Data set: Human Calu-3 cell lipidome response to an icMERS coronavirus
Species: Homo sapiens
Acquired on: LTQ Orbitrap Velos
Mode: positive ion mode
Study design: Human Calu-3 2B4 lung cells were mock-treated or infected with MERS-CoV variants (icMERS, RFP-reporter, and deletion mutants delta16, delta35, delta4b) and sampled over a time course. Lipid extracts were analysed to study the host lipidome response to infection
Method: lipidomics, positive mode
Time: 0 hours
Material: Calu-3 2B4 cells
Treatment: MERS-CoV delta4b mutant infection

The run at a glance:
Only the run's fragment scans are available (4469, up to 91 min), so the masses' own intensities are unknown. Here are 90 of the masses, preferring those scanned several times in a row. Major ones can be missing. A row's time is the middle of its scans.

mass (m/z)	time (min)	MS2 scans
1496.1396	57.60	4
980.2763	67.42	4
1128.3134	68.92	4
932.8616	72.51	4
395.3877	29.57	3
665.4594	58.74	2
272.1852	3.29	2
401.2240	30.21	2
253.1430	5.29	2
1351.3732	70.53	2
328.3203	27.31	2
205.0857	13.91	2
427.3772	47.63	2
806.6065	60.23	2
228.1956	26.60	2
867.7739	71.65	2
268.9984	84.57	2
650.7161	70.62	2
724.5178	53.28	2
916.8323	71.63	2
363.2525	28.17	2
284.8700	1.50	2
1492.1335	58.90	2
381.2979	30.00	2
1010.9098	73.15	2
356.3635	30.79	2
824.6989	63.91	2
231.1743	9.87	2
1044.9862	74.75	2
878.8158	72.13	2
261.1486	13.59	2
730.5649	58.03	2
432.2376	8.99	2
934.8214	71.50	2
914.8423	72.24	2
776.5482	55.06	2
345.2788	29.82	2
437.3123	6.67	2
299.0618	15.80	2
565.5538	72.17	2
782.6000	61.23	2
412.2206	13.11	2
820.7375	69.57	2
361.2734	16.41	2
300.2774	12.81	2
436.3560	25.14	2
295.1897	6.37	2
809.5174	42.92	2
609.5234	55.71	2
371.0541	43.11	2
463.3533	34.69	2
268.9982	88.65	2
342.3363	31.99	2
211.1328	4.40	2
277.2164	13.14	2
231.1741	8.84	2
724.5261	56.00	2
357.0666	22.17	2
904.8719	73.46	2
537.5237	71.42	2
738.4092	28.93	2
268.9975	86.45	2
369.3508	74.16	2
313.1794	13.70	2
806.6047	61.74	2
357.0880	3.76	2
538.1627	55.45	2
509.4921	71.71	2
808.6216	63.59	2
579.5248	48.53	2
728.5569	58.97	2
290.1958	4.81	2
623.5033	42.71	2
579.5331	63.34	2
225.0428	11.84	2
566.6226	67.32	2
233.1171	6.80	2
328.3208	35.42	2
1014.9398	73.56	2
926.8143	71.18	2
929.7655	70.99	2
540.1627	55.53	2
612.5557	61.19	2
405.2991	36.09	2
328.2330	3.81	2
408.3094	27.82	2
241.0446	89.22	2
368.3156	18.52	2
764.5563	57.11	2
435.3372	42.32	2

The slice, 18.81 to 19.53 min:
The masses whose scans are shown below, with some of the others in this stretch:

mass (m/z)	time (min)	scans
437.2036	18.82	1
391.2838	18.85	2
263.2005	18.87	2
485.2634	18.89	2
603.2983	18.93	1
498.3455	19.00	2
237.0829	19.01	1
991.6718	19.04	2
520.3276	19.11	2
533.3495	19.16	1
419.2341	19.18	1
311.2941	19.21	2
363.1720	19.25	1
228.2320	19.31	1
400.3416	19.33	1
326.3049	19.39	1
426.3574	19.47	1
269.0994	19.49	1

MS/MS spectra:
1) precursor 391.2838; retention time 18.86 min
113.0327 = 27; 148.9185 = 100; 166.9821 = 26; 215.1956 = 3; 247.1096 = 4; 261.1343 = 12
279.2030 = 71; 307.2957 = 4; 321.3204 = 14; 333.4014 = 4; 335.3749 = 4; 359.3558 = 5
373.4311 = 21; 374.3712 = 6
Ion formula C24H39O4+; adduct and structure open. A better scan would help confirm this. Much of the strong signal is not assigned to this ion.

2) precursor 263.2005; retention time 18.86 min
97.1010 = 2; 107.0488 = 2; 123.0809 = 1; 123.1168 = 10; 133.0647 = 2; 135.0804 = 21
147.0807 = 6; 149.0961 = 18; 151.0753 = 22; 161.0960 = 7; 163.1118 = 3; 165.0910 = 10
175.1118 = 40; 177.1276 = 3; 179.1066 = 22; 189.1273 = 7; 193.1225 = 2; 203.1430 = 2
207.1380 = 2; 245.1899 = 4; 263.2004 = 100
Ion formula C17H27O2+; adduct and structure open. Estimated probability 0.99.
Assigned peaks:
  m/z 97.1010 C7H13+
  m/z 107.0488 C7H7O+
  m/z 123.1168 C9H15+
  m/z 133.0647 C9H9O+
  m/z 135.0804 C9H11O+
  m/z 147.0807 C10H11O+
  m/z 149.0961 C10H13O+
  m/z 151.0753 C9H11O2+
  m/z 161.0960 C11H13O+
  m/z 163.1118 C11H15O+
  m/z 165.0910 C10H13O2+
  m/z 175.1118 C12H15O+
  m/z 177.1276 C12H17O+
  m/z 179.1066 C11H15O2+
  m/z 189.1273 C13H17O+
  m/z 193.1225 C12H17O2+
  m/z 203.1430 C14H19O+
  m/z 207.1380 C13H19O2+
  m/z 245.1899 C17H25O+
  m/z 263.2004 C17H27O2+ precursor

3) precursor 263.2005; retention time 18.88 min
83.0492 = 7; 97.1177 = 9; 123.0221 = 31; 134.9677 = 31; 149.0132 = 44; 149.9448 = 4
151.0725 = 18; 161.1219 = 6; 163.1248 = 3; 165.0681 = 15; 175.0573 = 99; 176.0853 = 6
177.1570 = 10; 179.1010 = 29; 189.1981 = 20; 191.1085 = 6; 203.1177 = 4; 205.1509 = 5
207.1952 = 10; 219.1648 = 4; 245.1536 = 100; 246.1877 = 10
Ion formula C17H27O2+; adduct and structure open. A better scan would help confirm this. Much of the strong signal is not assigned to this ion.

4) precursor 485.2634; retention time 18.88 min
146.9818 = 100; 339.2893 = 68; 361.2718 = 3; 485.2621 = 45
C23H43NaO7P+; most likely C23H43O7P as [M+Na]+. No structure assigned. Estimated probability 0.95. Class: Glycerophospholipids.
Possible structures for C23H43O7P [M+Na]+ (probability):
  CCCCCCCCC=CCCCCCCCC(=O)OCC(O)COP1(=O)OCCO1 (in silico): 17%
  C=COP(=O)(O)OCC(O)COC(=O)CCCCCCCC=CCCCCCCCC (in silico): 3%
  something else: 80%
Assigned peaks:
  m/z 146.9818 C2H5NaO4P+
  m/z 339.2893 C21H39O3+
  m/z 485.2621 C23H43NaO7P+ precursor

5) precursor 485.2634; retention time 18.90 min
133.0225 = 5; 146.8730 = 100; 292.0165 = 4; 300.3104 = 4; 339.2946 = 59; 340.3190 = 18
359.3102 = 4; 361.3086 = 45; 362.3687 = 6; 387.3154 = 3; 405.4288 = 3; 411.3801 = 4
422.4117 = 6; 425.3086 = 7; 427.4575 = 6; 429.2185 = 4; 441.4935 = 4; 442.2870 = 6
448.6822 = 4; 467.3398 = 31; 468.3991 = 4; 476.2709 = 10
Ion formula C23H43NaO7P+; adduct and structure open. A better scan would help confirm this. Much of the strong signal is not assigned to this ion.

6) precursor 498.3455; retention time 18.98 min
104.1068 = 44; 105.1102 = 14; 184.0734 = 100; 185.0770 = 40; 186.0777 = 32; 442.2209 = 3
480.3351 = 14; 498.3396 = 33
Best ion formula, uncertain: C24H51NO7P+. The selected precursor is its M+2 isotope peak. Estimated probability 0.81.

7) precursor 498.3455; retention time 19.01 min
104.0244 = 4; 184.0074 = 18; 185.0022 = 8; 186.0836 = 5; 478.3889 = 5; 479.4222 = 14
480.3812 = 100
Best ion formula, uncertain: C24H51NO7P+. The selected precursor is its M+2 isotope peak.

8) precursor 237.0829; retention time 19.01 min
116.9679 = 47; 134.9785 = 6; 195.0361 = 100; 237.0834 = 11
Reads as inorganic or metal-containing ion. Estimated probability 0.93.

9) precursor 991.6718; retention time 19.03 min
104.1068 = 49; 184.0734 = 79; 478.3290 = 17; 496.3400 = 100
Ion formula C48H101N2O14P2+; adduct and structure open. Estimated probability 0.99. Class: Glycerophospholipids.
Assigned peaks:
  m/z 104.1068 C5H14NO+
  m/z 184.0734 C5H15NO4P+
  m/z 478.3290 C24H49NO6P+

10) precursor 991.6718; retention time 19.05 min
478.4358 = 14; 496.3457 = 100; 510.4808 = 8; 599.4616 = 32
Ion formula C48H101N2O14P2+; adduct and structure open. A better scan would help confirm this. Estimated probability 0.97.

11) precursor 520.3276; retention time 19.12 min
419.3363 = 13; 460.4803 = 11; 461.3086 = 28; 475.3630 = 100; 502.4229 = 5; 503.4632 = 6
Best ion formula, uncertain: C24H50NNaO7P+. The selected precursor is its M+2 isotope peak.

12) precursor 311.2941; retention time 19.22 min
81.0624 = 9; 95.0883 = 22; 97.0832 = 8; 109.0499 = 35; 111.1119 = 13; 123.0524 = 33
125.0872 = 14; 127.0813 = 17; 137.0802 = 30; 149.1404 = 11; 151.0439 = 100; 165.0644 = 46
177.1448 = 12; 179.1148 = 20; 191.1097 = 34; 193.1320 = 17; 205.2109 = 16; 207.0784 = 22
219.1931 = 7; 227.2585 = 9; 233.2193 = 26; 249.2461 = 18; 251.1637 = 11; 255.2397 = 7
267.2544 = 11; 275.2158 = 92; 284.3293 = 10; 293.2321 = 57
Best ion formula, uncertain: C20H39O2+. Much of the strong signal is not assigned to this ion.

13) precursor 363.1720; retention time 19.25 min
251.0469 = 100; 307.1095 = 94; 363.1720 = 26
C20H28O4P+; most likely C20H27O4P as [M+H]+. No structure assigned. Estimated probability 0.72. Class: Organic phosphoric acids and derivatives.
Possible structures for C20H27O4P [M+H]+ (probability):
  bis(4-tert-butylphenyl) hydrogen phosphate, CC(C)(C)c1ccc(OP(=O)(O)Oc2ccc(C(C)(C)C)cc2)cc1: 28%
  bis(2-tert-butylphenyl) hydrogen phosphate, CC(C)(C)c1ccccc1OP(=O)(O)Oc1ccccc1C(C)(C)C: 8%
  something else: 64%
Assigned peaks:
  m/z 251.0469 C12H12O4P+
  m/z 307.1095 C16H20O4P+
  m/z 363.1720 C20H28O4P+ precursor

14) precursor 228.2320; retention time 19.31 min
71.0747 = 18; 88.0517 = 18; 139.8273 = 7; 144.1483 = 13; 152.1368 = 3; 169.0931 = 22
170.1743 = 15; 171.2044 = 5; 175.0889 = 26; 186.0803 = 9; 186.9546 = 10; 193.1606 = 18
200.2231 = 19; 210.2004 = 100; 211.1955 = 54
Best ion formula, uncertain: C14H30NO+. A better scan would help confirm this. Much of the strong signal is not assigned to this ion.

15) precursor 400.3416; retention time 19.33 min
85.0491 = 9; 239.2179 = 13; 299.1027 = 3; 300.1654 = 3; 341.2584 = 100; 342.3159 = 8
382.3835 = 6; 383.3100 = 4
Best ion formula, uncertain: C23H46NO4+.

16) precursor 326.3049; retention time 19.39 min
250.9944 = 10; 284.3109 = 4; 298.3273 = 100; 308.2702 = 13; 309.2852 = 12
Ion formula C20H40NO2+; adduct and structure open. A better scan would help confirm this. Much of the strong signal is not assigned to this ion.

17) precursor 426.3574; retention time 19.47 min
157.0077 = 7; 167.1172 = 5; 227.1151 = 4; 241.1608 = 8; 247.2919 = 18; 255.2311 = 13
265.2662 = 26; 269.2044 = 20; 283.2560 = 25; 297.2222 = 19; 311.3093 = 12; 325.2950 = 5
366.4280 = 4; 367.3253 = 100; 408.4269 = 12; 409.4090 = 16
Best ion formula, uncertain: C25H48NO4+. A better scan would help confirm this. Much of the strong signal is not assigned to this ion.

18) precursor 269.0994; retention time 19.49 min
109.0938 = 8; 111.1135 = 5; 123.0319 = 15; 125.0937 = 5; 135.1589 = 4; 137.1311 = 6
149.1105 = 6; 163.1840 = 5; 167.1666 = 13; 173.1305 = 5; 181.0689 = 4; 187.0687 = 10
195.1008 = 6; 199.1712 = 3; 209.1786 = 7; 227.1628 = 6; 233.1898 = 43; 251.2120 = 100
Best ion formula, uncertain: C17H17OS+. A better scan would help confirm this. Much of the strong signal is not assigned to this ion.

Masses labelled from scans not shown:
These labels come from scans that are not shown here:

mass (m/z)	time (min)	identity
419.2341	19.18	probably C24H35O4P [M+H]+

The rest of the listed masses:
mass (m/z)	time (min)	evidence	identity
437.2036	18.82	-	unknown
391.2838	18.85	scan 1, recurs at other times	probably C24H39O4+ (the spectrum may be mixed) (perhaps background, or a peak's tail)
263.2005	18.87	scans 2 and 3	C17H27O2+
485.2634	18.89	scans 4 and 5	probably C23H43O7P [M+Na]+
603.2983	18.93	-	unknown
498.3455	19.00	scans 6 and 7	perhaps an isotope peak of C24H51NO7P+
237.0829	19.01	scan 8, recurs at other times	probably an inorganic or metal-containing ion (perhaps background, or a peak's tail)
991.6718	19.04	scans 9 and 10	C48H101N2O14P2+
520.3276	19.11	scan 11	perhaps an isotope peak of C24H50NNaO7P+
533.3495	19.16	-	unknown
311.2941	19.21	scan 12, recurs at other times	tentatively C20H39O2+ (the spectrum may be mixed) (perhaps background, or a peak's tail)
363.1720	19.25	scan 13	probably C20H27O4P [M+H]+
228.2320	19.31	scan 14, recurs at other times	tentatively C14H30NO+ (the spectrum may be mixed) (perhaps background, or a peak's tail)
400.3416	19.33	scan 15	tentatively C23H46NO4+
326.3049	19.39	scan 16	probably C20H40NO2+ (the spectrum may be mixed)
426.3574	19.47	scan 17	tentatively C25H48NO4+ (the spectrum may be mixed)
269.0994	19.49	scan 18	tentatively C17H17OS+ (the spectrum may be mixed)